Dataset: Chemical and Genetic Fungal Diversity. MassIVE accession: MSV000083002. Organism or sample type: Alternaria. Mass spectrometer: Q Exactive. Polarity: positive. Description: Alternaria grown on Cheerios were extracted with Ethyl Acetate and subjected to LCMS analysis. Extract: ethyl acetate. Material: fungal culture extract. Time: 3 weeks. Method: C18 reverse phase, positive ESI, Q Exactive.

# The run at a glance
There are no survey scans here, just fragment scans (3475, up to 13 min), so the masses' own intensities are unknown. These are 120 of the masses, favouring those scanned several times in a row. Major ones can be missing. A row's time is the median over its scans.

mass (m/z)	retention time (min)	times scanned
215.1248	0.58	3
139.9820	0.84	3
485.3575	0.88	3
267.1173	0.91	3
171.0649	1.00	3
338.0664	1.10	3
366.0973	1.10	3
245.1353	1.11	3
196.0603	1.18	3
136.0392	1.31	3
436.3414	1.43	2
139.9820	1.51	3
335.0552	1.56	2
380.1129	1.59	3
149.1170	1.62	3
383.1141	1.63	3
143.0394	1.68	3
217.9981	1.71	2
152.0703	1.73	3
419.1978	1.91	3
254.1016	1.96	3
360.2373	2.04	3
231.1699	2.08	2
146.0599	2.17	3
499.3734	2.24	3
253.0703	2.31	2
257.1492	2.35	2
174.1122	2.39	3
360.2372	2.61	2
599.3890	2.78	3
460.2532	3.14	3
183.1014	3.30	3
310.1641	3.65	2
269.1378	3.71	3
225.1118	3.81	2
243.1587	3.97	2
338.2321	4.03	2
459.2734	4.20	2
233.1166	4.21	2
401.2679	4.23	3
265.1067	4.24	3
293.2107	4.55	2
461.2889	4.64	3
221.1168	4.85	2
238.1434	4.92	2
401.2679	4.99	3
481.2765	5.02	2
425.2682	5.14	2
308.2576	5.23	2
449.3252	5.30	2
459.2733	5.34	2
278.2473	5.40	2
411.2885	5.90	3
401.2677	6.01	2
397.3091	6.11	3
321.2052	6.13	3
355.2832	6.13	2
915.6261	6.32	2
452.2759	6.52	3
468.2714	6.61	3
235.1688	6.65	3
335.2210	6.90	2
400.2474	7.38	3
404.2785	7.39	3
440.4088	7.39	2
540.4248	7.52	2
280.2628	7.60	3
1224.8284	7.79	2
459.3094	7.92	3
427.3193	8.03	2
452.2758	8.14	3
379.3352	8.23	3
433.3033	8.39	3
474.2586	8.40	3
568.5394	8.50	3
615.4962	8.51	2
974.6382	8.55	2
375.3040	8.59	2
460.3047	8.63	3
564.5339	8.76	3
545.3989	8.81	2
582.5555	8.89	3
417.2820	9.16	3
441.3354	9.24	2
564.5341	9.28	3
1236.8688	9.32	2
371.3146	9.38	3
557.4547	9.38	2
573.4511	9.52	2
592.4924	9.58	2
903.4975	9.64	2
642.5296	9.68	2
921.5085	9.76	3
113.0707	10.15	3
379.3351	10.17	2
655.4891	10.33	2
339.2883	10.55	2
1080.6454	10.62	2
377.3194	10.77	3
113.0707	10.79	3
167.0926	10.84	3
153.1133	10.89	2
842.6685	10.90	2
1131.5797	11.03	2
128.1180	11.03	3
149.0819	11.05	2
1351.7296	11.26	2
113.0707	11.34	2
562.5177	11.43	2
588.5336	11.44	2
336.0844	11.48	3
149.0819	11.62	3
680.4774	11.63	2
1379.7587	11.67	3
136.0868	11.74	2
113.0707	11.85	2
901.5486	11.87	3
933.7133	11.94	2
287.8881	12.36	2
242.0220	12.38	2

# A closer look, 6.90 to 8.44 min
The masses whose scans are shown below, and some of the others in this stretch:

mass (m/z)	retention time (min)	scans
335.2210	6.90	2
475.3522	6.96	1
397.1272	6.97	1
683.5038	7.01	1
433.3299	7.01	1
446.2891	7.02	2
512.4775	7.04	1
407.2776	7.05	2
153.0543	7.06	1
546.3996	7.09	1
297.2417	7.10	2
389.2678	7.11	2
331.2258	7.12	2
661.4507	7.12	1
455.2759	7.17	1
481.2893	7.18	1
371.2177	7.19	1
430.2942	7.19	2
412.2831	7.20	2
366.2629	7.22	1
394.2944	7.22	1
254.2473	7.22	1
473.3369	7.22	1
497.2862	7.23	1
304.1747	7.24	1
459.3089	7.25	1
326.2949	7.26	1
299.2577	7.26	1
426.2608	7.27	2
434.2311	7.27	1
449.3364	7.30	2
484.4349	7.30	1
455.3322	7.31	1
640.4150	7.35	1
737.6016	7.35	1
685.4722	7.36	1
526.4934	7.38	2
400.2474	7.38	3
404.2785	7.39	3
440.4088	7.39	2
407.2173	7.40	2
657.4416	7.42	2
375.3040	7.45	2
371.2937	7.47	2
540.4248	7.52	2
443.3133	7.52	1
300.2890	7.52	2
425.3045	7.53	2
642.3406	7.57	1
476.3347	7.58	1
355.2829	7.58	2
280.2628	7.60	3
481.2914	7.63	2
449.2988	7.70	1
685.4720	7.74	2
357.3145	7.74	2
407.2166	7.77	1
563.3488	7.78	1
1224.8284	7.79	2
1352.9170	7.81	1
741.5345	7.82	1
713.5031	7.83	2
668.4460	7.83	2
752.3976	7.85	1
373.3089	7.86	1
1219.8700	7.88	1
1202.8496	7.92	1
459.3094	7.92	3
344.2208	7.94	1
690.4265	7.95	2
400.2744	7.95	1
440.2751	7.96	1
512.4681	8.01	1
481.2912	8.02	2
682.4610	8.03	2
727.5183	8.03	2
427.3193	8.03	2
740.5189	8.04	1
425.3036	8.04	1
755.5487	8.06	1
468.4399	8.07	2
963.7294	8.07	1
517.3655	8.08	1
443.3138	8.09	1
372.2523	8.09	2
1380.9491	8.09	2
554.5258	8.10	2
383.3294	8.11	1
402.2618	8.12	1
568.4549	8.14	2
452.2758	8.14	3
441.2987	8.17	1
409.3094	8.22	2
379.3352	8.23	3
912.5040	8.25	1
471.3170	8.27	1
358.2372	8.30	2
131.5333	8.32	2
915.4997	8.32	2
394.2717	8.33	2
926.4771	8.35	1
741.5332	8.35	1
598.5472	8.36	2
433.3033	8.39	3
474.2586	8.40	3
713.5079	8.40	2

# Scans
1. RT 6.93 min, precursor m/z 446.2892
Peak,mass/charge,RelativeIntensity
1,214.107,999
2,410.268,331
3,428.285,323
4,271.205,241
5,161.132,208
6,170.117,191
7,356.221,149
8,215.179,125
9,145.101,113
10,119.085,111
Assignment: Ion C26H40NO5+, likely [M+H]+ of C26H39NO5; structure open.
Fragment ions:
- 410.268 C26H36NO3+
- 356.221 C22H30NO3+
- 271.205 C19H27O+
- 215.179 C16H23+
- 214.107 C10H16NO4+
- 170.117 C9H16NO2+
- 161.132 C12H17+
- 145.101 C11H13+
- 119.085 C9H11+

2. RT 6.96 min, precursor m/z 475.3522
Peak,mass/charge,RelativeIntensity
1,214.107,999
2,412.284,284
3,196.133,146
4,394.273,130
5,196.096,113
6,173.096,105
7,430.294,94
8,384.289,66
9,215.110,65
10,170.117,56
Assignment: Formula candidates: C28H47N2O4+, score 0.74. If right, neutral C28H46N2O4, [M+H]+. Under C28H47N2O4+: assigned product ions: 430.294 C26H40NO4+, 412.284 C26H38NO3+, 394.273 C26H36NO2+, 384.289 C25H38NO2+, 214.107 C10H16NO4+, 196.133 C11H18NO2+, 196.096 C10H14NO3+, 173.096 C12H13O+, 170.117 C9H16NO2+. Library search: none.

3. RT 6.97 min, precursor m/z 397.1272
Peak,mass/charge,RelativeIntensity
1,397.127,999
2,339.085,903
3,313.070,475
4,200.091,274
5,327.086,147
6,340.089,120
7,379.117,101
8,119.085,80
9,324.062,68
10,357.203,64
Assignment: Ion C22H21O7+, likely [M+H]+ of C22H20O7; structure open. Class: Anthracenes.
Fragment ions:
- 397.127 precursor
- 379.117 C22H19O6+
- 339.085 C19H15O6+
- 327.086 C18H15O6+
- 313.070 C17H13O6+
- 119.085 C9H11+

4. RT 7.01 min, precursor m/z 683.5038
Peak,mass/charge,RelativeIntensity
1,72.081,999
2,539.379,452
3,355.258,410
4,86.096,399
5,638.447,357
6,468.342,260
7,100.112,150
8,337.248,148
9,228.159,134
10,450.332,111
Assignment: Precursor loses C2H7N to 638.447. Low-mass fragments fit 100.112 C6H14N+, 86.096 C5H12N+, 72.081 C4H10N+. No formula scored well. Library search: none.

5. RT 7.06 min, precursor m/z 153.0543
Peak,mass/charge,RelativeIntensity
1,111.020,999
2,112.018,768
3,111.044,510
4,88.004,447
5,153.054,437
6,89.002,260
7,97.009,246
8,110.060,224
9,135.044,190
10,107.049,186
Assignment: Tentative composition C8H9O3+. Possibly formed in the source. Much of the strong signal is not assigned to this ion.

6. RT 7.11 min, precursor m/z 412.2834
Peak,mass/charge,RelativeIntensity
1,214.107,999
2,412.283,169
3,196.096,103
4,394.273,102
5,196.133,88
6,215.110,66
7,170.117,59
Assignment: Ion formula C26H38NO3+; adduct and structure open. Much of the strong signal is not assigned to this ion.

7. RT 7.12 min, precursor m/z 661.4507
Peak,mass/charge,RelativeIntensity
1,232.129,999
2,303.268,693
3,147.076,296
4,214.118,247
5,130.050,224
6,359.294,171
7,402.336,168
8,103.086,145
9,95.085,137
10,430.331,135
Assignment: Ion C36H61N4O7+, likely [M+H]+ of C36H60N4O7; structure open. Class: Peptidomimetics.
Chance of each structure for C36H60N4O7 [M+H]+:
- CCCCCCC(C)CCC=C(C)C=CC(=O)C(C)CCC1OC(=O)C(CCC(N)=O)NC(=O)C(C)CNC(=O)C(C)NC(=O)C1C (in silico), p=0.13
- C=C1NC(=O)C(C)C(CCC(C)C(=O)C=CC(C)CCC(C)CCCCCCC)OC(=O)C(CCC(N)=O)NC(=O)C(C)CNC1=O (in silico), p=0.03
- other, p=0.84
Fragment ions:
- 430.331 C27H44NO3+
- 402.336 C26H44NO2+
- 359.294 C24H39O2+
- 303.268 C21H35O+
- 232.129 C9H18N3O4+
- 214.118 C9H16N3O3+
- 147.076 C5H11N2O3+
- 130.050 C5H8NO3+
- 103.086 C4H11N2O+
- 95.085 C7H11+

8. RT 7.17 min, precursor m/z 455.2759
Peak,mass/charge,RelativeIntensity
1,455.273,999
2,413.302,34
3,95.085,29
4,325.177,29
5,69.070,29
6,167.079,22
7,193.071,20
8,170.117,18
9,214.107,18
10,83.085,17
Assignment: Ion C26H40NaO5+, likely [M+Na]+ of C26H40O5; structure open. This scan alone may not settle the call.
Fragment ions:
- 455.273 precursor
- 325.177 C19H26NaO3+
- 95.085 C7H11+
- 83.085 C6H11+
- 69.070 C5H9+

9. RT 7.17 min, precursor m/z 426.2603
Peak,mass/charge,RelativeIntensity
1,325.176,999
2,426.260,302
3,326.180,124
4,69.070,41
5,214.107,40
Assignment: Formula candidates: C19H41NO7P+, score 0.86. If right, neutral C19H40NO7P, [M+H]+. Under C19H41NO7P+: assigned product ions: 325.176 C14H30O6P+, 214.107 C10H16NO4+, 69.070 C5H9+. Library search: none.

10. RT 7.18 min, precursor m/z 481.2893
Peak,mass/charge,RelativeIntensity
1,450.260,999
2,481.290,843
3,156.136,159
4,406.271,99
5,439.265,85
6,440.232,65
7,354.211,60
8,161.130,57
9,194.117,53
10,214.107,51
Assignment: Formula candidates: C25H41N2O7+, score 0.32. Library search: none.

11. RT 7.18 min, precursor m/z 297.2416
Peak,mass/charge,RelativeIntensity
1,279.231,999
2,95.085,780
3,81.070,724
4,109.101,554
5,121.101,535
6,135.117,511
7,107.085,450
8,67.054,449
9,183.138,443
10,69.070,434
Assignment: A weak lead: FA 18:1;O2, C18H34O4, [M+H-H2O]+.
Fragment ions:
- 279.231 C18H31O2+
- 183.138 C11H19O2+
- 135.117 C10H15+
- 109.101 C8H13+
- 107.085 C8H11+
- 95.085 C7H11+
- 81.070 C6H9+
- 69.070 C5H9+
- 67.054 C5H7+

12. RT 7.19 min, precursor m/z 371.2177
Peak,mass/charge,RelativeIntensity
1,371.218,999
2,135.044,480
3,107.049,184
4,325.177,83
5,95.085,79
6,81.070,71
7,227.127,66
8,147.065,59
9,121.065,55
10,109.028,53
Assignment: Ion C21H32NaO4+, likely [M+Na]+ of C21H32O4; structure open.
Fragment ions:
- 371.218 precursor
- 325.177 C19H26NaO3+
- 227.127 C12H19O4+
- 147.065 C6H11O4+
- 135.044 C8H7O2+
- 121.065 C8H9O+
- 109.028 C6H5O2+
- 107.049 C7H7O+
- 95.085 C7H11+
- 81.070 C6H9+

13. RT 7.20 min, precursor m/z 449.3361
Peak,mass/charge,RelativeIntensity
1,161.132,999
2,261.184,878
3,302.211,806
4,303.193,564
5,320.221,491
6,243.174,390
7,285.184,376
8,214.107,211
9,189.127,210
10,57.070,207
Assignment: Formula candidates: C26H45N2O4+, score 0.55. If right, neutral C26H44N2O4, [M+H]+. Under C26H45N2O4+: assigned product ions: 320.221 C19H30NO3+, 302.211 C19H28NO2+, 261.184 C17H25O2+, 243.174 C17H23O+, 214.107 C10H16NO4+, 189.127 C13H17O+, 161.132 C12H17+, 57.070 C4H9+. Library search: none.

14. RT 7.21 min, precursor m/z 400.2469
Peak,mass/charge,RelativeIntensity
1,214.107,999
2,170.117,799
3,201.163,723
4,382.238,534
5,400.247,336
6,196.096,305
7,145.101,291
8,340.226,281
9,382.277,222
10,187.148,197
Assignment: Ion C24H34NO4+, likely [M+H]+ of C24H33NO4; structure open.
Chance of each structure for C24H33NO4 [M+H]+:
- CC=CC=CC1C=CC2CC(C)CCC2C1(C)C(=O)C1C(=O)NC(C(C)O)C1=O, p=0.26
- CC=CC=CC1C=CC2CC(C)CCC2C1(C)C(O)=C1C(=O)C(CO)N(C)C1=O, p=0.13
- other, p=0.61
Fragment ions:
- 400.247 precursor
- 382.238 C24H32NO3+
- 340.226 C22H30NO2+
- 214.107 C10H16NO4+
- 201.163 C15H21+
- 196.096 C10H14NO3+
- 187.148 C14H19+
- 170.117 C9H16NO2+
- 145.101 C11H13+

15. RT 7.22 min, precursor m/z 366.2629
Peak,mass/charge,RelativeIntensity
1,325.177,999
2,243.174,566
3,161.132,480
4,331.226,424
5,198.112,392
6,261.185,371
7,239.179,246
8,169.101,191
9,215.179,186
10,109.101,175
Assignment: Appears at about the same time as scan 12, and the two masses fit one molecule, C21H32O4, as [M+Na]+ there and [M+NH4]+ here. The ion is then C21H36NO4+.
Fragment ions:
- 331.226 C21H31O3+
- 261.185 C17H25O2+
- 239.179 C18H23+
- 215.179 C16H23+
- 198.112 C10H16NO3+
- 169.101 C13H13+
- 161.132 C12H17+
- 109.101 C8H13+

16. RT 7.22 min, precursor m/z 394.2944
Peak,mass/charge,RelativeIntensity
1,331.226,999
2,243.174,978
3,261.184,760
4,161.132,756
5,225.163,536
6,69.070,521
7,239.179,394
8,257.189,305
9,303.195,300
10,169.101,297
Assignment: Ion formula C23H40NO4+; adduct and structure open. This scan alone may not settle the call.
Fragment ions:
- 331.226 C21H31O3+
- 261.184 C17H25O2+
- 169.101 C13H13+
- 161.132 C12H17+
- 69.070 C5H9+

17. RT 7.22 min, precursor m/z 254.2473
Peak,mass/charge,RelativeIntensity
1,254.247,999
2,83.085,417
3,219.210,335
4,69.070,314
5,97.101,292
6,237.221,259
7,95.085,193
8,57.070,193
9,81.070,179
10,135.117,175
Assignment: Ion C16H32NO+, likely [M+H]+ of C16H31NO; structure open. Class: Fatty Acyls.
Fragment ions:
- 254.247 precursor
- 237.221 C16H29O+
- 219.210 C16H27+
- 135.117 C10H15+
- 97.101 C7H13+
- 95.085 C7H11+
- 83.085 C6H11+
- 81.070 C6H9+
- 69.070 C5H9+
- 57.070 C4H9+

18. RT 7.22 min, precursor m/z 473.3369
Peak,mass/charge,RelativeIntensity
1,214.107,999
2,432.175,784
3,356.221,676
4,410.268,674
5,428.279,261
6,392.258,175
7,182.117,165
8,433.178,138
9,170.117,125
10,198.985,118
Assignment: Precursor loses C2H7N to 428.279. Low-mass fragments fit 170.117 C9H16NO2+. No formula scored well. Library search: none.

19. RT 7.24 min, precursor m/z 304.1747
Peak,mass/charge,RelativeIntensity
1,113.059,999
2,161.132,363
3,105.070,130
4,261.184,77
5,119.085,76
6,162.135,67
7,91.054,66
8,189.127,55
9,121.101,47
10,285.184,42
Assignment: [M+NH4]+ of C14H22O6; best candidate, uncertain: C=C(C)C(=O)OCCOCCOCCOC(=O)C(=C)C.
Chance of each structure for C14H22O6 [M+NH4]+:
- C=C(C)C(=O)OCCOCCOCCOC(=O)C(=C)C, p=0.68
- other, p=0.32
Fragment ions:
- 189.127 C13H17O+
- 161.132 C12H17+
- 119.085 C9H11+
- 113.059 C6H9O2+
- 105.070 C8H9+
- 91.054 C7H7+

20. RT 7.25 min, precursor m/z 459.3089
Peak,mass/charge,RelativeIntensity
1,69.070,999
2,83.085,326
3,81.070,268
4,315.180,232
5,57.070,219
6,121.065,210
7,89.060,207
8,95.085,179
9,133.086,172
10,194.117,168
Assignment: Ion C28H43O5+, likely [M+H]+ of C28H42O5; structure open.
Chance of each structure for C28H42O5 [M+H]+:
- Chaxine B, CC(C)C(C)C=CC(C)C1CCC2C(=CC(=O)OC3(C)CCC(O)CC3=O)C(=O)CCC21C, p=0.09
- CC(C)C(C)C=CC(C)C1CCC2C34CCC5C6OOC6CCC5(C)C3C(OO4)C(=O)C12C, p=0.06
- other, p=0.85
Fragment ions:
- 121.065 C8H9O+
- 95.085 C7H11+
- 83.085 C6H11+
- 81.070 C6H9+
- 69.070 C5H9+
- 57.070 C4H9+

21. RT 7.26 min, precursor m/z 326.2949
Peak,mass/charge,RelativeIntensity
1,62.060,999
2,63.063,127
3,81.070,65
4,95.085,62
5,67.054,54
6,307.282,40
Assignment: Low-mass fragments fit 95.085 C7H11+, 81.070 C6H9+, 67.054 C5H7+, 62.060 C2H8NO+. No formula scored well. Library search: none.

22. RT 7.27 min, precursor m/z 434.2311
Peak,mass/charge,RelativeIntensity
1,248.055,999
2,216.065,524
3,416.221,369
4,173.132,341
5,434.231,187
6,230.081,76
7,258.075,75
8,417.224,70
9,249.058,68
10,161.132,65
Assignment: Ion C27H32NO4+, likely [M+H]+ of C27H31NO4; structure open.
Chance of each structure for C27H31NO4 [M+H]+:
- Ilicicolin H, CC=CC1C(C(=O)c2c(O)ncc(-c3ccc(O)cc3)c2O)C=C(C)C2CCC(C)CC21, p=0.50
- CC1CCC2C(C=CC(C)C2(C)C=CC(=O)c2c(O)c(-c3ccc(O)cc3)c[nH]c2=O)C1, p=0.08
- other, p=0.42
Fragment ions:
- 434.231 precursor
- 416.221 C27H30NO3+
- 258.075 C14H12NO4+
- 230.081 C13H12NO3+
- 216.065 C12H10NO3+
- 173.132 C13H17+
- 161.132 C12H17+

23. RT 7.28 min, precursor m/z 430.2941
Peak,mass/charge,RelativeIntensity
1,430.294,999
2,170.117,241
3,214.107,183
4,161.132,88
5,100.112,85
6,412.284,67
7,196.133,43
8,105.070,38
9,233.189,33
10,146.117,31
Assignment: Ion formula C26H40NO4+; adduct and structure open. This scan alone may not settle the call.
Fragment ions:
- 430.294 precursor
- 412.284 C26H38NO3+
- 233.189 C16H25O+
- 214.107 C10H16NO4+
- 196.133 C11H18NO2+
- 170.117 C9H16NO2+
- 161.132 C12H17+
- 146.117 C7H16NO2+
- 105.070 C8H9+
- 100.112 C6H14N+

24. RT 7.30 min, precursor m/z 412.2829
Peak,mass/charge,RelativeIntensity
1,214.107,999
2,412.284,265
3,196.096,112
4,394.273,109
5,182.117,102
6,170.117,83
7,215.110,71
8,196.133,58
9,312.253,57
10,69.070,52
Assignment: Ion formula C26H38NO3+; adduct and structure open. Much of the strong signal is not assigned to this ion.

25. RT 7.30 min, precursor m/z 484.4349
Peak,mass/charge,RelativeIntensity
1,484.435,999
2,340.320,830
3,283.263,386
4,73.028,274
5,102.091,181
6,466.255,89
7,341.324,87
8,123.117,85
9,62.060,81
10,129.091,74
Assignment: Tentative composition C29H58NO4+.
Fragment ions:
- 484.435 precursor
- 340.320 C21H42NO2+
- 283.263 C18H35O2+
- 129.091 C7H13O2+
- 123.117 C9H15+
- 102.091 C5H12NO+
- 73.028 C3H5O2+
- 62.060 C2H8NO+

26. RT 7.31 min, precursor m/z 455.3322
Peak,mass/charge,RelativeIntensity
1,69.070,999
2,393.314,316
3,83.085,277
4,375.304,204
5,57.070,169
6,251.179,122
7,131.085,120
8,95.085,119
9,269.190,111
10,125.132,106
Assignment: Low-mass fragments fit 131.085 C10H11+, 125.132 C9H17+, 95.085 C7H11+, 83.085 C6H11+, 69.070 C5H9+, 57.070 C4H9+. Formula candidates: C30H47OS+, score 0.14. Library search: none.

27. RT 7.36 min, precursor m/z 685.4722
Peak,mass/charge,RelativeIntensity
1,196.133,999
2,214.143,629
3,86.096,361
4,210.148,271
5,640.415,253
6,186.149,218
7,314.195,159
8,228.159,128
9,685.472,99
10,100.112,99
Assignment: Ion formula C35H65N4O9+; adduct and structure open. Class: Peptidomimetics.
Fragment ions:
- 685.472 precursor
- 640.415 C33H58N3O9+
- 314.195 C16H28NO5+
- 228.159 C12H22NO3+
- 214.143 C11H20NO3+
- 210.148 C12H20NO2+
- 196.133 C11H18NO2+
- 186.149 C10H20NO2+
- 100.112 C6H14N+
- 86.096 C5H12N+

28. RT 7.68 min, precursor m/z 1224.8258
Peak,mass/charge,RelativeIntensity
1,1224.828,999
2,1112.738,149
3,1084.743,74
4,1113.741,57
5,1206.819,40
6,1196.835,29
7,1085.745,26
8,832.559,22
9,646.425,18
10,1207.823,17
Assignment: Ion C62H111N11NaO12+, likely [M+Na]+ of C62H111N11O12; structure open.
Chance of each structure for C62H111N11O12 [M+Na]+:
- CC=CCC(C)C(O)C1C(=O)NC(CC)C(=O)N(C)CC(=O)N(C)C(CC(C)C)C(=O)NC(C(C)C)C(=O)N(C)C(CC(C)C)C(=O)NC(C)C(=O)N(C)CC(=O)N(C)C(CC(C)C)C(=O)N(C)C(CC(C)C)C(=O)N(C)C(C(C)C)C(=O)N1C, p=0.08
- CC=CCC(C)C(O)C1C(=O)NC(CC)C(=O)N(C)CC(=O)N(C)C(C)C(=O)NC(C(C)C)C(=O)N(C)C(CC(C)C)C(=O)NC(CC(C)C)C(=O)NC(C)C(=O)N(C)C(CC(C)C)C(=O)N(C)C(CC(C)C)C(=O)N(C)C(C(C)C)C(=O)N1C, p=0.05
- CC=CCC(C)C(O)C1C(=O)NC(CC)C(=O)N(C)CC(=O)N(C)C(C(C)CC)C(=O)NC(C(C)C)C(=O)N(C)C(CC(C)C)C(=O)NC(C)C(=O)NC(C)C(=O)N(C)C(CC(C)C)C(=O)N(C)C(CC(C)C)C(=O)N(C)C(C(C)C)C(=O)N1C, p=0.05
- CC=CCC(C)C(O)C1C(=O)NC(CC)C(=O)N(C)CC(=O)N(CC)C(C(C)C)C(=O)NC(C(C)C)C(=O)N(C)C(CC(C)C)C(=O)NC(C)C(=O)NC(C)C(=O)N(C)C(CC(C)C)C(=O)N(C)C(CC(C)C)C(=O)N(C)C(C(C)C)C(=O)N1C, p=0.05
- other, p=0.77
Fragment ions:
- 1224.828 precursor
- 1206.819 C62H109N11NaO11+
- 1196.835 C61H111N11NaO11+
- 1084.743 C54H99N11NaO10+

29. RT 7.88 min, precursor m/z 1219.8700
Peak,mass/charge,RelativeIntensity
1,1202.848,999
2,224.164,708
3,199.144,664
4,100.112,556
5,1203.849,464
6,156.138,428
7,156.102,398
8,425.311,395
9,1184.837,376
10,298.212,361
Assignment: Ion C62H115N12O12+, likely [M+NH4]+ of C62H111N11O12; structure open. Class: Peptidomimetics.
Fragment ions:
- 1202.848 C62H112N11O12+
- 1184.837 C62H110N11O11+
- 298.212 C15H28N3O3+
- 224.164 C13H22NO2+
- 199.144 C10H19N2O2+
- 156.138 C9H18NO+
- 156.102 C8H14NO2+
- 100.112 C6H14N+

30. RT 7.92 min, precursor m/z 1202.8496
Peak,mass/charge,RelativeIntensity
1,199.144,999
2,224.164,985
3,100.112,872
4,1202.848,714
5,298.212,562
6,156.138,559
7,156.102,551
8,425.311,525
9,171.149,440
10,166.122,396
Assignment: Ion formula C62H112N11O12+; adduct and structure open. Class: Peptidomimetics.
Fragment ions:
- 1202.848 precursor
- 298.212 C15H28N3O3+
- 224.164 C13H22NO2+
- 199.144 C10H19N2O2+
- 171.149 C9H19N2O+
- 166.122 C10H16NO+
- 156.138 C9H18NO+
- 156.102 C8H14NO2+
- 100.112 C6H14N+

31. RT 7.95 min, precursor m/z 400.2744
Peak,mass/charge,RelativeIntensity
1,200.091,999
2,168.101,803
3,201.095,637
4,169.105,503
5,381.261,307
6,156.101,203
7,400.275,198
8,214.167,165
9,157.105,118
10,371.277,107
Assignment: Low-mass fragments fit 156.101 C8H14NO2+. No formula scored well. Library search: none.

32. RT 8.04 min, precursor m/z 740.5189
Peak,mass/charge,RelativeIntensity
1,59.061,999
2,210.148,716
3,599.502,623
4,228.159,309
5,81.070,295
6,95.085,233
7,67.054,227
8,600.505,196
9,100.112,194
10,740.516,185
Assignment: Fragments are those of a phosphatidylethanolamine. Mass fits PE 36:4, C41H74NO8P, as [M+H]+.
Fragment ions:
- 740.516 precursor
- 599.502 C39H67O4+
- 228.159 C12H22NO3+
- 210.148 C12H20NO2+
- 100.112 C6H14N+
- 95.085 C7H11+
- 81.070 C6H9+
- 67.054 C5H7+

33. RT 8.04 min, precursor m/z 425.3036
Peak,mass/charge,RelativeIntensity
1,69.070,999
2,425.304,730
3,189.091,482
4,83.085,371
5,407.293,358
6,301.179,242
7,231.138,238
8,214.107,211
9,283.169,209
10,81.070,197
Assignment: Ion formula C28H41O3+; adduct and structure open.
Fragment ions:
- 425.304 precursor
- 407.293 C28H39O2+
- 301.179 C19H25O3+
- 283.169 C19H23O2+
- 231.138 C15H19O2+
- 189.091 C12H13O2+
- 83.085 C6H11+
- 81.070 C6H9+
- 69.070 C5H9+

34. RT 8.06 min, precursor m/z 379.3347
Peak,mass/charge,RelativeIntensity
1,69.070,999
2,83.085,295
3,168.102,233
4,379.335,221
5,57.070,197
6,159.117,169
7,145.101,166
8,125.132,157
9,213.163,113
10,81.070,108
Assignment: Ion formula C28H43+; adduct and structure open. Class: Steroids and steroid derivatives.
Chance of each structure:
- Ergosterol, CC(C)C(C)C=CC(C)C1CCC2C3=CC=C4CC(O)CCC4(C)C3CCC21C as [M+H-H2O]+, p=0.26
- CC(C)C(C)C=CC(C)C1CCC2C3C(O)C=C4CC(O)CCC4(C)C3CCC12C as [M+H-2H2O]+, p=0.08
- CC1=C(C=CC2=CCCC3(C)C2CCC3C(C)C=CC(C)C(C)C)CC(O)CC1 as [M+H-H2O]+, p=0.04
- ergosta-7,22-diene-3beta,6beta-diol, CC(C)C(C)C=CC(C)C1CCC2C3=CC(O)C4CC(O)CCC4(C)C3CCC21C as [M+H-2H2O]+, p=0.03
- other, p=0.59
Fragment ions:
- 379.335 precursor
- 213.163 C16H21+
- 159.117 C12H15+
- 145.101 C11H13+
- 125.132 C9H17+
- 83.085 C6H11+
- 81.070 C6H9+
- 69.070 C5H9+
- 57.070 C4H9+

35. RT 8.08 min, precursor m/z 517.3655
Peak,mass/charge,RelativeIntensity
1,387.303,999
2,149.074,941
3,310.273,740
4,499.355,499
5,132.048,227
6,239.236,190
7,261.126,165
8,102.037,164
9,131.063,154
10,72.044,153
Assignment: Ion C27H53N2O5S+, likely [M+H]+ of C27H52N2O5S; structure open. Class: Fatty Acyls.
Chance of each structure for C27H52N2O5S [M+H]+:
- CCCCCCCCCCCCCCCC(=O)SCCNC(=O)CCNC(=O)C(O)C(C)(C)CO (in silico), p=0.14
- CC(C)CCCCCCCCCCCCC(=O)SCCNC(=O)CCNC(=O)C(O)C(C)(C)CO (in silico), p=0.03
- other, p=0.83
Fragment ions:
- 499.355 C27H51N2O4S+
- 387.303 C21H43N2O2S+
- 310.273 C19H36NO2+
- 239.236 C16H31O+
- 149.074 C5H13N2OS+
- 132.048 C5H10NOS+
- 131.063 C5H11N2S+
- 102.037 C4H8NS+
- 72.044 C3H6NO+

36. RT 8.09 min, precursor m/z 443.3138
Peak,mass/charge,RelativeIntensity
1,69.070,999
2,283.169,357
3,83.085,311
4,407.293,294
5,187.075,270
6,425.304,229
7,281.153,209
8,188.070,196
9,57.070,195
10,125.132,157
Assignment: Ion C28H43O4+, likely [M+H]+ of C28H42O4; structure open.
Fragment ions:
- 425.304 C28H41O3+
- 407.293 C28H39O2+
- 283.169 C19H23O2+
- 187.075 C12H11O2+
- 125.132 C9H17+
- 83.085 C6H11+
- 69.070 C5H9+
- 57.070 C4H9+

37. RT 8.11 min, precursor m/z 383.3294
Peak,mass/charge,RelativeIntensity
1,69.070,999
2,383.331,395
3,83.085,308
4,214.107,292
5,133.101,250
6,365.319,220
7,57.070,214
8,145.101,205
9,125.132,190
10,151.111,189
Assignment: Ion formula C27H43O+; adduct and structure open.
Fragment ions:
- 383.331 precursor
- 365.319 C27H41+
- 151.111 C10H15O+
- 145.101 C11H13+
- 133.101 C10H13+
- 125.132 C9H17+
- 83.085 C6H11+
- 69.070 C5H9+
- 57.070 C4H9+

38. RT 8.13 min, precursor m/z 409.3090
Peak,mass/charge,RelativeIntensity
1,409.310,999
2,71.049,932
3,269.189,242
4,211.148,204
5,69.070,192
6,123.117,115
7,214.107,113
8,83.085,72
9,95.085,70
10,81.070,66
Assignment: Ion formula C28H41O2+; adduct and structure open. Class: Steroids and steroid derivatives.
Fragment ions:
- 409.310 precursor
- 269.189 C19H25O+
- 211.148 C16H19+
- 123.117 C9H15+
- 95.085 C7H11+
- 83.085 C6H11+
- 81.070 C6H9+
- 71.049 C4H7O+
- 69.070 C5H9+

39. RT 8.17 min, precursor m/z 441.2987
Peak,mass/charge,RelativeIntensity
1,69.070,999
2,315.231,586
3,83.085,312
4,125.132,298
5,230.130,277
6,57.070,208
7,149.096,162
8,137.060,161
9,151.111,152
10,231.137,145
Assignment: Ion formula C28H41O4+; adduct and structure open.
Fragment ions:
- 315.231 C21H31O2+
- 231.137 C15H19O2+
- 230.130 C15H18O2+•
- 151.111 C10H15O+
- 149.096 C10H13O+
- 137.060 C8H9O2+
- 125.132 C9H17+
- 83.085 C6H11+
- 69.070 C5H9+
- 57.070 C4H9+

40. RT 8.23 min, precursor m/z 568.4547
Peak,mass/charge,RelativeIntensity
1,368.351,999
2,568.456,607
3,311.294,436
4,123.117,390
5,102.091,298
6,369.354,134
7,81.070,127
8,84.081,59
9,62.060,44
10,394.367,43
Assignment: Ion C33H62NO6+, likely [M+H]+ of C33H61NO6; structure open. Class: Fatty Acyls.
Chance of each structure for C33H61NO6 [M+H]+:
- CCCCCCCCCCCCCCCCCC(=O)OCCN1C(C)(C)CC(OC(=O)CCC(=O)O)CC1(C)C (in silico), p=0.22
- other, p=0.78
Fragment ions:
- 568.456 precursor
- 394.367 C25H48NO2+
- 368.351 C23H46NO2+
- 311.294 C20H39O2+
- 123.117 C9H15+
- 102.091 C5H12NO+
- 84.081 C5H10N+
- 81.070 C6H9+
- 62.060 C2H8NO+

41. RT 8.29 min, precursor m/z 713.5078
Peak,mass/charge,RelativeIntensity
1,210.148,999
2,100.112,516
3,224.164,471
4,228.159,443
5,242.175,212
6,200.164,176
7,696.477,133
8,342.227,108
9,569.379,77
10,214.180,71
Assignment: Ion C37H69N4O9+, likely [M+NH4]+ of C37H65N3O9; structure open. Class: Peptidomimetics.
Chance of each structure for C37H65N3O9 [M+NH4]+:
- CCC(C)C1C(=O)OC(C(C)C)C(=O)N(C)C(C(C)CC)C(=O)OC(C(C)C)C(=O)N(C)C(C(C)CC)C(=O)OC(CC(C)C)C(=O)N1C (in silico), p=0.06
- CCC(C)C1OC(=O)C(C(C)C)N(C)C(=O)C(C(C)CC)OC(=O)C(C(C)C)N(C)C(=O)C(C(C)CC)OC(=O)C(CC(C)C)N(C)C1=O, p=0.05
- CCC(C)C1OC(=O)C(C(C)CC)N(C)C(=O)C(C(C)C)OC(=O)C(C(C)CC)N(C)C(=O)C(C(C)C)OC(=O)C(C(C)CC)N(C)C1=O (in silico), p=0.03
- other, p=0.86
Fragment ions:
- 696.477 C37H66N3O9+
- 569.379 C30H53N2O8+
- 342.227 C18H32NO5+
- 242.175 C13H24NO3+
- 228.159 C12H22NO3+
- 224.164 C13H22NO2+
- 214.180 C12H24NO2+
- 210.148 C12H20NO2+
- 200.164 C11H22NO2+
- 100.112 C6H14N+

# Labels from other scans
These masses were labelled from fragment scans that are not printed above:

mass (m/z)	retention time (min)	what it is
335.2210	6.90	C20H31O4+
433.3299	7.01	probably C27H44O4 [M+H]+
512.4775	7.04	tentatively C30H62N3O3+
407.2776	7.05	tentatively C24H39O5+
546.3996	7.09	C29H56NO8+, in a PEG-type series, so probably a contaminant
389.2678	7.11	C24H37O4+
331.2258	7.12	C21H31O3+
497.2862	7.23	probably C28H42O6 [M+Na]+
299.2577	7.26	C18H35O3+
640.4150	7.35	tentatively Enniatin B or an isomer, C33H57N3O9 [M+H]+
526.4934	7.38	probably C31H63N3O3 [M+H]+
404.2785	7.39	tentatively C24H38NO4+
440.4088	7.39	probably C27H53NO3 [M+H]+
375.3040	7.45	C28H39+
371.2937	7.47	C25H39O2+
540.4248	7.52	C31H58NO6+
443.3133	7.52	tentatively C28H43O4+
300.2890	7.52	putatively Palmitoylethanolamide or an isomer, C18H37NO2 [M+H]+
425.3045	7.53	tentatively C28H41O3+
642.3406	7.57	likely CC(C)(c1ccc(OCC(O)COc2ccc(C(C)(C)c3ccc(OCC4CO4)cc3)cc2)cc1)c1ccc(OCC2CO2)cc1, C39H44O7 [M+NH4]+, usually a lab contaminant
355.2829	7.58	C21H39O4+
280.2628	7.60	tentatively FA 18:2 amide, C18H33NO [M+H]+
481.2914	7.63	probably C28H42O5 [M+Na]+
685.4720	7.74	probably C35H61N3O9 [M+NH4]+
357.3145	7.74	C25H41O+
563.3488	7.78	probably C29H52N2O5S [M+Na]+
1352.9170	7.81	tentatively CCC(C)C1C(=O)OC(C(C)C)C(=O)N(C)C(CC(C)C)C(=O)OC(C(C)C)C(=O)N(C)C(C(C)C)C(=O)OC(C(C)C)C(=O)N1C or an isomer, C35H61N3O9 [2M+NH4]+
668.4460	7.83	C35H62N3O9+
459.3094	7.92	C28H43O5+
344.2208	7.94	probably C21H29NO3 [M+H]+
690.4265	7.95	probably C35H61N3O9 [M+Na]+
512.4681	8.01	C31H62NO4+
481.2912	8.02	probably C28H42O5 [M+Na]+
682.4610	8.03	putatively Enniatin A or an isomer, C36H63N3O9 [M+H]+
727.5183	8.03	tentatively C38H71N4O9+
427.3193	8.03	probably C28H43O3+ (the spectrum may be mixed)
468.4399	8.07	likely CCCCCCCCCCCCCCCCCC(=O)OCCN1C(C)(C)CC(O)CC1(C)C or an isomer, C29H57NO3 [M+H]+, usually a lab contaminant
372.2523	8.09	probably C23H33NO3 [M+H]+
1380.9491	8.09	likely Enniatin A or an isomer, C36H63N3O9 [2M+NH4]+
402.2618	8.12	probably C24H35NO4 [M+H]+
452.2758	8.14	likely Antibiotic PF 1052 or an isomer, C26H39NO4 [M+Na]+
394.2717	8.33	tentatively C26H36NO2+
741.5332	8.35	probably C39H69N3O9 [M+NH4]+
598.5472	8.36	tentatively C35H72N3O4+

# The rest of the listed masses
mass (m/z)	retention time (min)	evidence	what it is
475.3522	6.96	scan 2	unknown
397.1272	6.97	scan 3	probably C22H20O7 [M+H]+
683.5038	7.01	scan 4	unknown
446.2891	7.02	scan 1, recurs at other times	probably C26H39NO5 [M+H]+ (perhaps background, or a peak's tail)
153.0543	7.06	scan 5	tentatively C8H9O3+ (the spectrum may be mixed)
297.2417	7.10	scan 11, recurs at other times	tentatively FA 18:1;O2, C18H34O4 [M+H-H2O]+ (perhaps background, or a peak's tail)
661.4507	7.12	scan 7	probably C36H60N4O7 [M+H]+
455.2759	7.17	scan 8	probably C26H40O5 [M+Na]+
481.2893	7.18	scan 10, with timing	probably [M+Na]+ of the molecule that gives 459.3089 (C28H42O5)
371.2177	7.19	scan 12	probably C21H32O4 [M+Na]+
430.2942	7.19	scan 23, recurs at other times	probably C26H40NO4+ (perhaps background, or a peak's tail)
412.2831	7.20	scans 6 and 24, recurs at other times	probably C26H38NO3+ (the spectrum may be mixed) (perhaps background, or a peak's tail)
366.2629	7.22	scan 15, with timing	probably [M+NH4]+ of the molecule that gives 371.2177 (C21H32O4)
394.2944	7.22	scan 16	probably C23H40NO4+
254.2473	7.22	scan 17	probably C16H31NO [M+H]+
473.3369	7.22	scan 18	unknown
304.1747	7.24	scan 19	tentatively C=C(C)C(=O)OCCOCCOCCOC(=O)C(=C)C, C14H22O6 [M+NH4]+, usually a lab contaminant
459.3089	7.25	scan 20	probably C28H42O5 [M+H]+
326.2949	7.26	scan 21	unknown
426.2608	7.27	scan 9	unknown
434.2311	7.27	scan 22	probably C27H31NO4 [M+H]+
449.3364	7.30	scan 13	unknown
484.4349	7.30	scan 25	tentatively C29H58NO4+
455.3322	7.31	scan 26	unknown
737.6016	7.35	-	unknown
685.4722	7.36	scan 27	C35H65N4O9+
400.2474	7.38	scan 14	probably C24H33NO4 [M+H]+
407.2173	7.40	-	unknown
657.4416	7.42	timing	probably [M+NH4]+ of the molecule that gives 640.4150 (tentatively Enniatin B or an isomer)
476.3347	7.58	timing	probably [M+NH4]+ of the molecule that gives 481.2914 (C28H42O5)
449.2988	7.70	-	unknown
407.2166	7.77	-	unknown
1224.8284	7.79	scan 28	probably C62H111N11O12 [M+Na]+
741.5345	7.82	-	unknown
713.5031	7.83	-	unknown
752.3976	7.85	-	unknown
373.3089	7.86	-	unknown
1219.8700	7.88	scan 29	probably C62H111N11O12 [M+NH4]+
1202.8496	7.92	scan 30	C62H112N11O12+
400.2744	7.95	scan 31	unknown
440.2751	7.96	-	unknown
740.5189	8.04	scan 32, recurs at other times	PE 36:4, C41H74NO8P [M+H]+ (perhaps background, or a peak's tail)
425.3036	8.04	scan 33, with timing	probably [M+H-H2O]+ of the molecule that gives 443.3138 (C28H42O4)
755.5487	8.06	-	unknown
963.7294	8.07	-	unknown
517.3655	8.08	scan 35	probably C27H52N2O5S [M+H]+
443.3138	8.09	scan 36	probably C28H42O4 [M+H]+
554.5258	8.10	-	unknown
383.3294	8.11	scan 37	C27H43O+
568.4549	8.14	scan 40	probably C33H61NO6 [M+H]+
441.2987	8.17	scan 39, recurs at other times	C28H41O4+ (perhaps background, or a peak's tail)
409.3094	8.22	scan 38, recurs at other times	C28H41O2+ (perhaps background, or a peak's tail)
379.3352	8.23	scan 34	C28H43+
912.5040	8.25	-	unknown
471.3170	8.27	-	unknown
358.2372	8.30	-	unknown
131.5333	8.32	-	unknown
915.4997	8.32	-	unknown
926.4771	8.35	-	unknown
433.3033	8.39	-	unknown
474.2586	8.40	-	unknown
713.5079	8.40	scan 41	probably C37H65N3O9 [M+NH4]+

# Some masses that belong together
- At 7.19 min, 2 masses probably come from one molecule, C21H32O4: 371.2177 [M+Na]+ and 366.2629 [M+NH4]+.
- At 7.25 min, 2 masses probably come from one molecule, C28H42O5: 459.3089 [M+H]+ and 481.2893 [M+Na]+.
- At 7.35 min, 2 masses probably come from one molecule, tentatively Enniatin B or an isomer (C33H57N3O9): 640.4150 [M+H]+ and 657.4416 [M+NH4]+.
- At 7.63 min, 2 masses probably come from one molecule, C28H42O5: 481.2914 [M+Na]+ and 476.3347 [M+NH4]+.
- At 8.09 min, 2 masses probably come from one molecule, C28H42O4: 443.3138 [M+H]+ and 425.3036 [M+H-H2O]+.